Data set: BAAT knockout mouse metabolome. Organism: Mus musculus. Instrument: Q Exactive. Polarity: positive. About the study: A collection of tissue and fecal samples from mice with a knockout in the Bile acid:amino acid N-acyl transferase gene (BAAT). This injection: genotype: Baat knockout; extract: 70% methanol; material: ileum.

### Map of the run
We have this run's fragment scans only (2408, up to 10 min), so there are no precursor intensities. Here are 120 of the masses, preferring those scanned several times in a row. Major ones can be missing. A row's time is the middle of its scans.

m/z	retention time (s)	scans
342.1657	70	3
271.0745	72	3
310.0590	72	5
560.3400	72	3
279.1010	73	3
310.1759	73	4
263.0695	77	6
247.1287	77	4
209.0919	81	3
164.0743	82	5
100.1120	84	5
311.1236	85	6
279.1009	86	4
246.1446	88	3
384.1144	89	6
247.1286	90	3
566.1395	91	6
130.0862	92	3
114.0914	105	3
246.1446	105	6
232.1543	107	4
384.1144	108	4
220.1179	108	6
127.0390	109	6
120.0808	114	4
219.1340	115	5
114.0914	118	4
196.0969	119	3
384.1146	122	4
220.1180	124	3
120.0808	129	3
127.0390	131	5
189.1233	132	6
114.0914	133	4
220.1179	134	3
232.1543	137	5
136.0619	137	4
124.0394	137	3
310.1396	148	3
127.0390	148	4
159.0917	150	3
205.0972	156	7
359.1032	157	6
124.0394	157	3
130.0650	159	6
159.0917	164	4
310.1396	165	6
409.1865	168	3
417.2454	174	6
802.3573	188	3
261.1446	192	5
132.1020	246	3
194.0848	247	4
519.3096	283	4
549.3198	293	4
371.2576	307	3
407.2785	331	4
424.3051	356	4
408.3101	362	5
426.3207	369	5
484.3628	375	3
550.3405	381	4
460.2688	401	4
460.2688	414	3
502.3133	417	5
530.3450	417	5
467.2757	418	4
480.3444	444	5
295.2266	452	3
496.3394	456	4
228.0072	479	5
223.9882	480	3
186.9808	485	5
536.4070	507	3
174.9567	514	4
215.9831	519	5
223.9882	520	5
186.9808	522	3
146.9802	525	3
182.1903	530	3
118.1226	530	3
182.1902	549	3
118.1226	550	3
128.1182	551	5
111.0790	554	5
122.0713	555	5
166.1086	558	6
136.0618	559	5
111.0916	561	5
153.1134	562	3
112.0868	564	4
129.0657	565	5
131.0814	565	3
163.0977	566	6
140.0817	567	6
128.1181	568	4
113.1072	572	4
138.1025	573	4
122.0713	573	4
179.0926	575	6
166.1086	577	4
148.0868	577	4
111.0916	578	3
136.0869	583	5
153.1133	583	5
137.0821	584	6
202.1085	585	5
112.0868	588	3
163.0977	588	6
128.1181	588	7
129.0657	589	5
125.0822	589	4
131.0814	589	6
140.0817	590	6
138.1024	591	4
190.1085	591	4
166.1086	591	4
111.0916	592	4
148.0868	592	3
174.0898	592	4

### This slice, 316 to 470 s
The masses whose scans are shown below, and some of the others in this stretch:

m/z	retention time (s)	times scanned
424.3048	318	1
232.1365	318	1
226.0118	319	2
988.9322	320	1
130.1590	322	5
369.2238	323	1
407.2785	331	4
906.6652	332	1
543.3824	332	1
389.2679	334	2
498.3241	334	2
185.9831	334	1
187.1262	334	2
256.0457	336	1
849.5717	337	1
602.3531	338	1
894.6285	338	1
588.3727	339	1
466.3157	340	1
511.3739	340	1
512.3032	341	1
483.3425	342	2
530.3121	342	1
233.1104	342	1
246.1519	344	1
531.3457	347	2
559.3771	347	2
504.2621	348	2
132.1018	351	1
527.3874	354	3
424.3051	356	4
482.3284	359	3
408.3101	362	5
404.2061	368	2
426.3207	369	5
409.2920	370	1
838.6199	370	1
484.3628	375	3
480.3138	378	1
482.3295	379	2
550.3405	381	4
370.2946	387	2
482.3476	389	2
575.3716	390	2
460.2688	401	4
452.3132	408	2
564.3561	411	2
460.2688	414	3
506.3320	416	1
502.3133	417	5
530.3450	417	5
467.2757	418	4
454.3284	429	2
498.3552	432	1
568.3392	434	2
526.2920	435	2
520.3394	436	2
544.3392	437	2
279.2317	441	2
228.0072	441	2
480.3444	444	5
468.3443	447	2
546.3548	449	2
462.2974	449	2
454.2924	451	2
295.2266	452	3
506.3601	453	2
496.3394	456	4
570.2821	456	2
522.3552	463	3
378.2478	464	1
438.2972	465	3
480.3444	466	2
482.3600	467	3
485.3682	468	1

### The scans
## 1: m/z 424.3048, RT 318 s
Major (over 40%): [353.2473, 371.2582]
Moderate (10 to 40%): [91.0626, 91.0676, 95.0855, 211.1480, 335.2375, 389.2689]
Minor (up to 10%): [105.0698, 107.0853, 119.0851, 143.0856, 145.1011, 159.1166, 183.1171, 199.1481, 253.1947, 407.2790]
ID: Tentatively 3-Dehydrocholic acid, CC(CCC(=O)O)C1CCC2C3C(O)CC4CC(=O)CCC4(C)C3CC(O)C12C (C24H38O5, [M+NH4]+). Class: Steroids and steroid derivatives.
Possible structures for C24H38O5 [M+NH4]+ (probability):
  0.50 3-Dehydrocholic acid, CC(CCC(=O)O)C1CCC2C3C(O)CC4CC(=O)CCC4(C)C3CC(O)C12C
  0.06 6alpha,7alpha-Dihydroxy-3-oxo-5beta-cholan-24-oic Acid, CC(CCC(=O)O)C1CCC2C3C(O)C(O)C4CC(=O)CCC4(C)C3CCC12C
  0.05 6beta,12alpha-Dihydroxy-3-oxo-5beta-cholan-24-oic Acid, CC(CCC(=O)O)C1CCC2C3CC(O)C4CC(=O)CCC4(C)C3CC(O)C12C
  0.05 CC(CCC(=O)O)C1CCC2C3CCC4CC(O)CC(=O)C4(C)C3CC(O)C12C
  0.34 something else
Peak formulas, by exact mass:
  95.0855 C7H11+
  105.0698 C8H9+
  107.0853 C8H11+
  119.0851 C9H11+
  143.0856 C11H11+
  145.1011 C11H13+
  159.1166 C12H15+
  183.1171 C14H15+
  199.1481 C15H19+
  211.1480 C16H19+
  335.2375 C24H31O+
  353.2473 C24H33O2+
  371.2582 C24H35O3+ (loss of 2 H2O + NH3)
  389.2689 C24H37O4+ (loss of H2O + NH3)
  407.2790 C24H39O5+ (loss of NH3)

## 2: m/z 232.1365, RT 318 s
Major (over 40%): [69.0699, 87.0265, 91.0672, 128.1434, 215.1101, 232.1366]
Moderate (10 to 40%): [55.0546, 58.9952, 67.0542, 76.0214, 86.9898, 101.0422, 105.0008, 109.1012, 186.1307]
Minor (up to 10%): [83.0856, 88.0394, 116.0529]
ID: Tentatively 2-heptyl-1,3-thiazolidine-4-carboxylic acid, CCCCCCCC1NC(C(=O)O)CS1 (C11H21NO2S, [M+H]+). Class: Carboxylic acids and derivatives.
Possible structures for C11H21NO2S [M+H]+ (probability):
  0.70 2-heptyl-1,3-thiazolidine-4-carboxylic acid, CCCCCCCC1NC(C(=O)O)CS1
  0.03 2-heptan-3-yl-1,3-thiazolidine-4-carboxylic acid, CCCCC(CC)C1NC(C(=O)O)CS1
  0.27 something else
Peak formulas, by exact mass:
  55.0546 C4H7+ (loss of C7H15NO2S)
  58.9952 C2H3S+ (loss of C9H19NO2)
  67.0542 C5H7+ (loss of C6H15NO2S)
  69.0699 C5H9+ (loss of C6H13NO2S)
  76.0214 C2H6NS+ (loss of C9H16O2)
  83.0856 C6H11+ (loss of C5H11NO2S)
  86.9898 C3H3OS+ (loss of C8H19NO)
  87.0265 C4H7S+ (loss of C7H15NO2)
  88.0394 C3H6NO2+ (loss of C8H16S)
  101.0422 C5H9S+ (loss of C6H13NO2)
  105.0008 C3H5O2S+ (loss of C8H17N)
  109.1012 C8H13+ (loss of C3H9NO2S)
  116.0529 C5H10NS+ (loss of C6H12O2)
  128.1434 C8H18N+ (loss of C3H4O2S)
  186.1307 C10H20NS+ (loss of CH2O2)
  215.1101 C11H19O2S+ (loss of NH3)
  232.1366 C11H22NO2S+ precursor

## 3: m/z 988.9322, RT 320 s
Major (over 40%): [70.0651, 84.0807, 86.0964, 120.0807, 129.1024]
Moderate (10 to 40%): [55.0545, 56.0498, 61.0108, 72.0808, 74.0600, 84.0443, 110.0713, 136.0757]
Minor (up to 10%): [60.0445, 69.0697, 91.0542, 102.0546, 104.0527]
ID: Fragments with one fitting formula: 136.0757 C8H10NO+, 129.1024 C6H13N2O+, 120.0807 C8H10N+, 110.0713 C5H8N3+, 102.0546 C4H8NO2+, 91.0542 C7H7+, 86.0964 C5H12N+, 84.0807 C5H10N+, 84.0443 C4H6NO+, 74.0600 C3H8NO+, 72.0808 C4H10N+, 70.0651 C4H8N+, 69.0697 C5H9+, 60.0445 C2H6NO+, 56.0498 C3H6N+, 55.0545 C4H7+. Often a marker: 120.0807 (phenylalanine immonium), 110.0713 (histidine immonium), 86.0964 (leucine or isoleucine immonium); isomers are possible. No formula scored well. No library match.

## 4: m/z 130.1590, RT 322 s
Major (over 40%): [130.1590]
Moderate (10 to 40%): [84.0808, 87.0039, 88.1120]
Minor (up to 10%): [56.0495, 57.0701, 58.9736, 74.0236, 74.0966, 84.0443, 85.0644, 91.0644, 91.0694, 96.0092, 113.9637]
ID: Ion formula C8H20N+; adduct and structure open. May be an in-source fragment.

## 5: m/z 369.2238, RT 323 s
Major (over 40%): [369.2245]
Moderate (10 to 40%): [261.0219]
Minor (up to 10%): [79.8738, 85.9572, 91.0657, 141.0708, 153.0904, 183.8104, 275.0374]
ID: Ion formula probably C18H34NaO6+. A better scan would help confirm this.

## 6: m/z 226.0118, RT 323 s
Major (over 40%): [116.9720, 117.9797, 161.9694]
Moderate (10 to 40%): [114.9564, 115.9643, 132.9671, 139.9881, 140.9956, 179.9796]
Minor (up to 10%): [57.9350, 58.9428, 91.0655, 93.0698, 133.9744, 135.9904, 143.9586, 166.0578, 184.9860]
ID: Likely inorganic or metal-containing ion.

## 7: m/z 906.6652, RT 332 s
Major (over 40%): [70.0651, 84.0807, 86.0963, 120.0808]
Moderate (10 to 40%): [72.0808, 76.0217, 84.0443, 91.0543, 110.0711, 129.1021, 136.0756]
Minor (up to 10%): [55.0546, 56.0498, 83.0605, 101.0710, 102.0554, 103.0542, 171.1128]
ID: Fragments with one fitting formula: 171.1128 C8H15N2O2+, 136.0756 C8H10NO+, 129.1021 C6H13N2O+, 120.0808 C8H10N+, 110.0711 C5H8N3+, 103.0542 C8H7+, 102.0554 C4H8NO2+, 101.0710 C4H9N2O+, 91.0543 C7H7+, 86.0963 C5H12N+, 84.0807 C5H10N+, 84.0443 C4H6NO+, 83.0605 C4H7N2+, 72.0808 C4H10N+, 70.0651 C4H8N+, 56.0498 C3H6N+, 55.0546 C4H7+. Often a marker: 136.0756 (tyrosine immonium), 120.0808 (phenylalanine immonium), 110.0711 (histidine immonium); isomers are possible. No formula scored well. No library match.

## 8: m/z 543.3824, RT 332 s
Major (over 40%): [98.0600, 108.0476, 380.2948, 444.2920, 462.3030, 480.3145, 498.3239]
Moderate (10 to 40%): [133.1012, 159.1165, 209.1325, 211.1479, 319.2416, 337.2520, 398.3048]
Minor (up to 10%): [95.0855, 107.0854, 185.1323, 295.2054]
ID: Likely formula C29H51NO5S ([M+NH4]+, ion C29H55N2O5S+). Class: Steroids and steroid derivatives.
Peak formulas, by exact mass:
  95.0855 C7H11+
  98.0600 C5H8NO+
  107.0854 C8H11+
  108.0476 C3H10NOS+
  133.1012 C10H13+
  159.1165 C12H15+
  185.1323 C14H17+
  211.1479 C16H19+
  319.2416 C16H35N2O2S+
  337.2520 C16H37N2O3S+
  380.2948 C26H38NO+
  398.3048 C26H40NO2+
  444.2920 C27H42NO2S+
  462.3030 C27H44NO3S+
  480.3145 C27H46NO4S+
  498.3239 C27H48NO5S+ (loss of C2H7N)

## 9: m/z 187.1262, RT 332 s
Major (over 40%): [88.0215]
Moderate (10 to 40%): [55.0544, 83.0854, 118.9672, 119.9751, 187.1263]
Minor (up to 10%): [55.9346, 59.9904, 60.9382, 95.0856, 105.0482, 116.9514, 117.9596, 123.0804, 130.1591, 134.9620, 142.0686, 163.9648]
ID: Likely 3-cyclohexyl-1,1-dimethylthiourea, CN(C)C(=S)NC1CCCCC1 (C9H18N2S, [M+H]+). Class: Thioureas.
Possible structures for C9H18N2S [M+H]+ (probability):
  0.74 3-cyclohexyl-1,1-dimethylthiourea, CN(C)C(=S)NC1CCCCC1
  0.26 something else
Peak formulas, by exact mass:
  55.0544 C4H7+ (loss of C5H12N2S)
  83.0854 C6H11+ (piece *C1CCCCC1)
  88.0215 C3H6NS+ (loss of C6H13N)
  105.0482 C3H9N2S+ (loss of C6H10)
  187.1263 C9H19N2S+ precursor

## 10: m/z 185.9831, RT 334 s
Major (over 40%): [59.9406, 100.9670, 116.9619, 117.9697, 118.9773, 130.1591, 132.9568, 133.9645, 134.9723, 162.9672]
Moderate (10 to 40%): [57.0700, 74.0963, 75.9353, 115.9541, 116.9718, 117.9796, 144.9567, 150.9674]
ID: Likely inorganic or metal-containing ion.

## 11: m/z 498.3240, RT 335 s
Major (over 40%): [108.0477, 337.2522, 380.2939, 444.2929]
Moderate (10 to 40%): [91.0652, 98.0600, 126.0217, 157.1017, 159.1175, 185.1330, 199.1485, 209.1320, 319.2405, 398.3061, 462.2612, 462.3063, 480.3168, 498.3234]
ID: Tentatively CC(CCC(=O)NCCS(C)=O)C1CCC2C3C(O)CC4CC(O)CCC4(C)C3CC(O)C12C (C27H47NO5S, [M+H]+). Class: Steroids and steroid derivatives.
Possible structures for C27H47NO5S [M+H]+ (probability):
  0.58 CC(CCC(=O)NCCS(C)=O)C1CCC2C3C(O)CC4CC(O)CCC4(C)C3CC(O)C12C
  0.42 something else
Peak formulas, by exact mass:
  98.0600 C5H8NO+
  108.0477 C3H10NOS+
  126.0217 C2H8NO3S+
  157.1017 C12H13+
  159.1175 C12H15+
  185.1330 C14H17+
  199.1485 C15H19+
  209.1320 C16H17+
  337.2522 C24H33O+
  380.2939 C26H38NO+
  398.3061 C26H40NO2+
  444.2929 C27H42NO2S+ (loss of 3 H2O)
  498.3234 C27H48NO5S+ precursor

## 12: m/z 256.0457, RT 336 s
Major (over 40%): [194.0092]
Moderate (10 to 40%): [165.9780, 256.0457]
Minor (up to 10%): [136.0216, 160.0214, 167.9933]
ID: Likely 2-[2-(1,3-benzothiazol-2-ylsulfanyl)ethoxy]ethanol, OCCOCCSc1nc2ccccc2s1 (C11H13NO2S2, [M+H]+). Class: Benzothiazoles.
Possible structures for C11H13NO2S2 [M+H]+ (probability):
  0.79 2-[2-(1,3-benzothiazol-2-ylsulfanyl)ethoxy]ethanol, OCCOCCSc1nc2ccccc2s1
  0.21 something else
Peak formulas, by exact mass:
  136.0216 C7H6NS+ (piece *c1nc2ccccc2s1)
  165.9780 C7H4NS2+ (piece *Sc1nc2ccccc2s1)
  167.9933 C7H6NS2+ (piece *Sc1nc2ccccc2s1)
  194.0092 C9H8NS2+ (piece *CCSc1nc2ccccc2s1)
  256.0457 C11H14NO2S2+ precursor

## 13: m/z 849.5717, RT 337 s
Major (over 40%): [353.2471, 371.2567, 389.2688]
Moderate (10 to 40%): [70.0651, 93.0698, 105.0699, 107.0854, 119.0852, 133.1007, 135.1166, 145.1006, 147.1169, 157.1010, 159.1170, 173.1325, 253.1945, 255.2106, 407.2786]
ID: Fragments with one fitting formula: 173.1325 C13H17+, 159.1170 C12H15+, 157.1010 C12H13+, 147.1169 C11H15+, 145.1006 C11H13+, 135.1166 C10H15+, 133.1007 C10H13+, 119.0852 C9H11+, 107.0854 C8H11+, 105.0699 C8H9+, 93.0698 C7H9+, 70.0651 C4H8N+. No formula scored well. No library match.

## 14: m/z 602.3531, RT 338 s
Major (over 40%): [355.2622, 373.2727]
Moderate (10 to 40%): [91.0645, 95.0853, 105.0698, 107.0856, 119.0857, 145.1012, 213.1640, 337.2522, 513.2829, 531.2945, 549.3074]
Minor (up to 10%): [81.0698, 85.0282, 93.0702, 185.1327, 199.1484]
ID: Ion formula C30H52NO11+; adduct and structure open. Class: Steroids and steroid derivatives.
Peak formulas, by exact mass:
  81.0698 C6H9+
  85.0282 C4H5O2+
  95.0853 C7H11+
  105.0698 C8H9+
  107.0856 C8H11+
  119.0857 C9H11+
  145.1012 C11H13+
  185.1327 C14H17+
  199.1484 C15H19+
  213.1640 C16H21+
  373.2727 C24H37O3+
  513.2829 C30H41O7+
  531.2945 C30H43O8+
  549.3074 C30H45O9+ (loss of 2 H2O + NH3)

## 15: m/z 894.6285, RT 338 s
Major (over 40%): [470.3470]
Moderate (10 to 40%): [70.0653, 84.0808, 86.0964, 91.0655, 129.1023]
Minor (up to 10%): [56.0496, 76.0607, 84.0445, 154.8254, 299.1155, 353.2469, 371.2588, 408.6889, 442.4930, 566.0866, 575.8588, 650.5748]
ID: Fragments with one fitting formula: 129.1023 C6H13N2O+, 86.0964 C5H12N+, 84.0808 C5H10N+, 84.0445 C4H6NO+, 70.0653 C4H8N+, 56.0496 C3H6N+. Often a marker: 86.0964 (leucine or isoleucine immonium), 84.0808 (lysine or pipecolate immonium); isomers are possible. No formula scored well. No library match.

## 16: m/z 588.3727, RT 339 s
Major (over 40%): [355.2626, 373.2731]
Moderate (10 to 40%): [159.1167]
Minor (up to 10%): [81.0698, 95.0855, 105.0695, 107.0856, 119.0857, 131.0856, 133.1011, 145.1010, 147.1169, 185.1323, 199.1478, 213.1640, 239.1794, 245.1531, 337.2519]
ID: Ion formula C30H54NO10+; adduct and structure open. Some main peaks are unassigned, so the spectrum may be mixed.

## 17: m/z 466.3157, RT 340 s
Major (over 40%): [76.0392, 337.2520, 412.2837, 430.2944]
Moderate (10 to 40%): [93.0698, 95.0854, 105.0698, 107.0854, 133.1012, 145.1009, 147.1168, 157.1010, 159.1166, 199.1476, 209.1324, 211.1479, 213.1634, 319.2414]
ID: glycocholic acid, C26H43NO6, [M+H]+, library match (level 2). SMILES CC(CCC(=O)NCC(=O)O)C1CCC2C3C(O)CC4CC(O)CCC4(C)C3CC(O)C12C Isomers are not excluded. (Lipids and lipid-like molecules / Steroids and steroid derivatives).
Peak formulas, by exact mass:
  76.0392 C2H6NO2+
  93.0698 C7H9+
  95.0854 C7H11+
  105.0698 C8H9+
  107.0854 C8H11+
  133.1012 C10H13+
  145.1009 C11H13+
  147.1168 C11H15+
  157.1010 C12H13+
  159.1166 C12H15+
  199.1476 C15H19+
  209.1324 C16H17+
  211.1479 C16H19+
  213.1634 C16H21+
  319.2414 C24H31+
  337.2520 C24H33O+
  412.2837 C26H38NO3+ (loss of 3 H2O)
  430.2944 C26H40NO4+ (loss of 2 H2O)

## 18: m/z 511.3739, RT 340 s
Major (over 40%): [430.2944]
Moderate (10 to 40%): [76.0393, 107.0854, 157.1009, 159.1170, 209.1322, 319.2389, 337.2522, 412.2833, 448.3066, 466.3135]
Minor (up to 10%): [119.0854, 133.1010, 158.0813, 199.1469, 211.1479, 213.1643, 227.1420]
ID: Likely formula C28H47NO6 ([M+NH4]+, ion C28H51N2O6+). Class: Steroids and steroid derivatives.
Possible structures for C28H47NO6 [M+NH4]+ (probability):
  0.09 CC(CCC(=O)NCCCC(=O)O)C1CCC2C3C(O)CC4CC(O)CCC4(C)C3CC(O)C12C (in silico)
  0.08 CCOC(=O)CNC(=O)CCC(C)C1CCC2C3C(O)CC4CC(O)CCC4(C)C3CC(O)C12C
  0.03 CCC1C(O)C2C3CCC(C(C)CCC(=O)NCC(=O)O)C3(C)CC(O)C2C2(C)CCC(O)CC12
  0.80 something else
Peak formulas, by exact mass:
  76.0393 C2H6NO2+
  107.0854 C8H11+
  119.0854 C9H11+
  133.1010 C10H13+
  157.1009 C12H13+
  158.0813 C7H12NO3+
  159.1170 C12H15+
  209.1322 C16H17+
  211.1479 C16H19+
  213.1643 C16H21+
  227.1420 C16H19O+
  319.2389 C19H31N2O2+ (loss of C9H20O4)
  412.2833 C26H38NO3+
  430.2944 C26H40NO4+
  448.3066 C26H42NO5+

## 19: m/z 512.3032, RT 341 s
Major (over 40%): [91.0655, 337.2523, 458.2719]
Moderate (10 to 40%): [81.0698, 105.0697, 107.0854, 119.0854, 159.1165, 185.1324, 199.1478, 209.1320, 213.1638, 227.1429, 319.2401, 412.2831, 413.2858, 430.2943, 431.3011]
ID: Likely Cys-CA, CC(CCC(=O)NC(CS)C(=O)O)C1CCC2C3C(O)CC4CC(O)CCC4(C)C3CC(O)C12C or a close isomer (C27H45NO6S, [M+H]+). Class: Steroids and steroid derivatives.
Possible structures for C27H45NO6S [M+H]+ (probability):
  0.30 Cys-CA, CC(CCC(=O)NC(CS)C(=O)O)C1CCC2C3C(O)CC4CC(O)CCC4(C)C3CC(O)C12C
  0.70 something else
Peak formulas, by exact mass:
  81.0698 C6H9+
  105.0697 C8H9+
  107.0854 C8H11+
  119.0854 C9H11+
  159.1165 C12H15+
  185.1324 C14H17+
  199.1478 C15H19+
  209.1320 C16H17+
  213.1638 C16H21+
  227.1429 C16H19O+
  337.2523 C24H33O+
  412.2831 C26H38NO3+
  430.2943 C26H40NO4+
  431.3011 C26H41NO4+•
  458.2719 C27H40NO3S+ (loss of 3 H2O)

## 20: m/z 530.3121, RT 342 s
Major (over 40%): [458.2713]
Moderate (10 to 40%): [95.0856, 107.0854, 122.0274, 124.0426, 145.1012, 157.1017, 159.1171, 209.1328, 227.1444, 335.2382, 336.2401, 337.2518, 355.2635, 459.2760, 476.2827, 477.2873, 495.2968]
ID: Fragments with one fitting formula: 159.1171 C12H15+, 145.1012 C11H13+, 107.0854 C8H11+, 95.0856 C7H11+. No formula scored well. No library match.

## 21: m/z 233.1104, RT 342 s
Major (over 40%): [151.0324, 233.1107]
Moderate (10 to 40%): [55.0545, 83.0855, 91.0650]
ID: Likely formula C13H16N2S ([M+H]+, ion C13H17N2S+).
Peak formulas, by exact mass:
  55.0545 C4H7+ (loss of C9H10N2S)
  83.0855 C6H11+ (loss of C7H6N2S)
  151.0324 C7H7N2S+ (loss of C6H10)
  233.1107 C13H17N2S+ precursor

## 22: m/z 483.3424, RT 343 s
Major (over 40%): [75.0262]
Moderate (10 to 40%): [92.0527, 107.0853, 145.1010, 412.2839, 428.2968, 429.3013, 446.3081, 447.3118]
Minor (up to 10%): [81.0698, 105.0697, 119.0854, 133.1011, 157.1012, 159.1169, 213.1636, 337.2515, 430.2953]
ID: Comes out with scan 17, and the two masses fit one molecule, C26H43NO6, as [M+H]+ there and [M+NH4]+ here. So this ion is probably C26H47N2O6+.

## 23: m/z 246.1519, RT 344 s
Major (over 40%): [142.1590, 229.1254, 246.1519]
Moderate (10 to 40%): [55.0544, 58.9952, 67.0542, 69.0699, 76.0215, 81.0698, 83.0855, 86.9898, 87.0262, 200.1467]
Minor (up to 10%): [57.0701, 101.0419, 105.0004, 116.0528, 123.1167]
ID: Likely 2-octyl-1,3-thiazolidine-4-carboxylic acid, CCCCCCCCC1NC(C(=O)O)CS1 (C12H23NO2S, [M+H]+). Class: Carboxylic acids and derivatives.
Possible structures for C12H23NO2S [M+H]+ (probability):
  0.70 2-octyl-1,3-thiazolidine-4-carboxylic acid, CCCCCCCCC1NC(C(=O)O)CS1
  0.30 something else
Peak formulas, by exact mass:
  55.0544 C4H7+ (loss of C8H17NO2S)
  57.0701 C4H9+ (piece *CCCC)
  58.9952 C2H3S+ (loss of C10H21NO2)
  67.0542 C5H7+ (loss of C7H17NO2S)
  69.0699 C5H9+ (loss of C7H15NO2S)
  76.0215 C2H6NS+ (loss of C10H18O2)
  81.0698 C6H9+ (loss of C6H15NO2S)
  83.0855 C6H11+ (loss of C6H13NO2S)
  86.9898 C3H3OS+ (loss of C9H21NO)
  87.0262 C4H7S+ (loss of C8H17NO2)
  101.0419 C5H9S+ (loss of C7H15NO2)
  105.0004 C3H5O2S+ (loss of C9H19N)
  116.0528 C5H10NS+ (loss of C7H14O2)
  123.1167 C9H15+ (loss of C3H9NO2S)
  142.1590 C9H20N+ (loss of C3H4O2S)
  200.1467 C11H22NS+ (loss of CH2O2)
  229.1254 C12H21O2S+ (loss of NH3)
  246.1519 C12H24NO2S+ precursor

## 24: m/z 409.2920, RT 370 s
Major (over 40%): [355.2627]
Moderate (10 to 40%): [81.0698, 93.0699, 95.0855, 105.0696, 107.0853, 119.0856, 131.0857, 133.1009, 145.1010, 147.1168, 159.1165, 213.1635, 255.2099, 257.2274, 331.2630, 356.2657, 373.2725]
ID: Fragments with one fitting formula: 159.1165 C12H15+, 147.1168 C11H15+, 145.1010 C11H13+, 133.1009 C10H13+, 131.0857 C10H11+, 119.0856 C9H11+, 107.0853 C8H11+, 105.0696 C8H9+, 95.0855 C7H11+, 93.0699 C7H9+, 81.0698 C6H9+. No formula scored well. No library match.

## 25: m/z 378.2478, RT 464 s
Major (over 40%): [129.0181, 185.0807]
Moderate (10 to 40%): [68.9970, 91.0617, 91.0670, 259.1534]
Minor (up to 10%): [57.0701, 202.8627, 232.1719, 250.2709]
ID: Tentatively Tributyl citrate, CCCCOC(=O)CC(O)(CC(=O)OCCCC)C(=O)OCCCC (C18H32O7, [M+NH4]+). Class: Carboxylic acids and derivatives.
Possible structures for C18H32O7 [M+NH4]+ (probability):
  0.69 Tributyl citrate, CCCCOC(=O)CC(O)(CC(=O)OCCCC)C(=O)OCCCC
  0.05 tris(2-methylpropyl) 2-hydroxypropane-1,2,3-tricarboxylate, CC(C)COC(=O)CC(O)(CC(=O)OCC(C)C)C(=O)OCC(C)C
  0.03 dibutyl 2-(1-butylperoxyethenyl)-2-hydroxybutanedioate, C=C(OOCCCC)C(O)(CC(=O)OCCCC)C(=O)OCCCC
  0.23 something else
Peak formulas, by exact mass:
  57.0701 C4H9+
  68.9970 C3HO2+
  129.0181 C5H5O4+
  185.0807 C9H13O4+
  259.1534 C13H23O5+ (loss of C5H13NO2)

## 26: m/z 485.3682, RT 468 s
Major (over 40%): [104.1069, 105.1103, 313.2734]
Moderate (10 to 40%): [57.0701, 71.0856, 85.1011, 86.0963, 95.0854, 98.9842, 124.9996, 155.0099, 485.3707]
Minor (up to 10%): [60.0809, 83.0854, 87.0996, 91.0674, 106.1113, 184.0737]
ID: Fragments with one fitting formula: 104.1069 C5H14NO+, 95.0854 C7H11+, 86.0963 C5H12N+, 85.1011 C6H13+, 83.0854 C6H11+, 71.0856 C5H11+, 60.0809 C3H10N+, 57.0701 C4H9+. Often a marker: 104.1069 (choline); isomers are possible. No formula scored well. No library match.

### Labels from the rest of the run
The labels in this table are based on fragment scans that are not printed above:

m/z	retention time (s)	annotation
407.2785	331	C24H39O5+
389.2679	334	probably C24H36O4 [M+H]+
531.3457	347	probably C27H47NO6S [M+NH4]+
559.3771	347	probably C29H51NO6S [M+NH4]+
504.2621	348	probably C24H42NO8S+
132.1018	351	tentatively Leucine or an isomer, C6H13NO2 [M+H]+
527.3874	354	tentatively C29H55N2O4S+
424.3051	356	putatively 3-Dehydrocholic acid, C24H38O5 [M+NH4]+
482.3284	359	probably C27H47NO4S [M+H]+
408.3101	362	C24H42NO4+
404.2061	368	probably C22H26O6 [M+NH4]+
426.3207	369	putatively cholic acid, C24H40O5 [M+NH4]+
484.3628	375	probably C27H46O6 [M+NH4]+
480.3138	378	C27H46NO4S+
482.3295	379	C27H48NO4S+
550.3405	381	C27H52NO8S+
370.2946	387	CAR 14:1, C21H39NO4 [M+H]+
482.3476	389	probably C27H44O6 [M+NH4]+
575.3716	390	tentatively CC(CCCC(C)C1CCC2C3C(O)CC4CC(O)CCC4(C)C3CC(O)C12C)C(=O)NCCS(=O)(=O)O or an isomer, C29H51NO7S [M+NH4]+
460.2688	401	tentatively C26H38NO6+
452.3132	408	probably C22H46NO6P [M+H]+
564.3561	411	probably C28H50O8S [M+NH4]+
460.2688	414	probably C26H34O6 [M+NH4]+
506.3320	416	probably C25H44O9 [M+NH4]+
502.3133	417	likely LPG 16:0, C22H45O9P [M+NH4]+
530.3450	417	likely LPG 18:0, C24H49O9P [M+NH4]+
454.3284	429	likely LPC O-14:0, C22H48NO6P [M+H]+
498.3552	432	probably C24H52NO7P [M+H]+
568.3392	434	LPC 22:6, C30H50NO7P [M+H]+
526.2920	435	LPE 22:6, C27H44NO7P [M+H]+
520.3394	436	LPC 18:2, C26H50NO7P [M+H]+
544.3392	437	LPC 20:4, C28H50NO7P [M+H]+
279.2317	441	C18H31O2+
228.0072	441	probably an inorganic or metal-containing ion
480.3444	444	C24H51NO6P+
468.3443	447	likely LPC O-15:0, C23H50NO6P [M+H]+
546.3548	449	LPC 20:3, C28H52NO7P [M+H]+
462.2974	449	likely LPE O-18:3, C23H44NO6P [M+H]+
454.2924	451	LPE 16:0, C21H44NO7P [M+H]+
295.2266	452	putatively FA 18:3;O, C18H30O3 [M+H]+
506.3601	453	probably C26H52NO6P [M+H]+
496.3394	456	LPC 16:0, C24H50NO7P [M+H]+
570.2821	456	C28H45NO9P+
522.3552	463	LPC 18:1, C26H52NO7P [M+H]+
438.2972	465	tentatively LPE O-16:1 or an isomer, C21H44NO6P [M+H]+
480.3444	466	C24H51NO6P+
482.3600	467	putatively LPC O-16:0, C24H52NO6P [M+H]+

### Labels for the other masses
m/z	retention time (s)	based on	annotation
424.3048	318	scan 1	tentatively 3-Dehydrocholic acid, C24H38O5 [M+NH4]+
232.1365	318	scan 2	tentatively 2-heptyl-1,3-thiazolidine-4-carboxylic acid, C11H21NO2S [M+H]+
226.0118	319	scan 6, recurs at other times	probably an inorganic or metal-containing ion (perhaps background, or a peak's tail)
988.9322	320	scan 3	unknown
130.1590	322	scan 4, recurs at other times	probably C8H20N+ (perhaps background, or a peak's tail)
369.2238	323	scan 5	tentatively C18H34NaO6+
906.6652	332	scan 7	unknown
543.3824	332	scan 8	probably C29H51NO5S [M+NH4]+
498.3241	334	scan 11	tentatively CC(CCC(=O)NCCS(C)=O)C1CCC2C3C(O)CC4CC(O)CCC4(C)C3CC(O)C12C, C27H47NO5S [M+H]+
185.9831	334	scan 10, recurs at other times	probably an inorganic or metal-containing ion (perhaps background, or a peak's tail)
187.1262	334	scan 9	likely 3-cyclohexyl-1,1-dimethylthiourea, C9H18N2S [M+H]+
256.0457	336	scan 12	likely 2-[2-(1,3-benzothiazol-2-ylsulfanyl)ethoxy]ethanol, C11H13NO2S2 [M+H]+, usually a lab contaminant
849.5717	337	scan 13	unknown
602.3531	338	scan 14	C30H52NO11+
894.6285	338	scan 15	unknown
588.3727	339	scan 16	probably C30H54NO10+ (the spectrum may be mixed)
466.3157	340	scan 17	putatively glycocholic acid, C26H43NO6 [M+H]+
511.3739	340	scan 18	probably C28H47NO6 [M+NH4]+
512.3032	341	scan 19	likely Cys-CA or an isomer, C27H45NO6S [M+H]+
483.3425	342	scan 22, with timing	probably [M+NH4]+ of the molecule that gives 466.3157 (putatively glycocholic acid)
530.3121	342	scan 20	unknown
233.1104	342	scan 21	probably C13H16N2S [M+H]+
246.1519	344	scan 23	likely 2-octyl-1,3-thiazolidine-4-carboxylic acid, C12H23NO2S [M+H]+
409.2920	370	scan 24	unknown
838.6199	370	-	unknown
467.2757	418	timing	probably [M+H-H2O]+ of the molecule that gives 502.3133 (likely LPG 16:0)
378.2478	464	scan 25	tentatively Tributyl citrate, C18H32O7 [M+NH4]+, usually a lab contaminant
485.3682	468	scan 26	unknown

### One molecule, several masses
- At 340 s, 2 masses probably come from one molecule, putatively glycocholic acid (C26H43NO6): 466.3157 [M+H]+ and 483.3425 [M+NH4]+.
- At 417 s, 2 masses probably come from one molecule, likely LPG 16:0 (C22H45O9P): 502.3133 [M+NH4]+ and 467.2757 [M+H-H2O]+.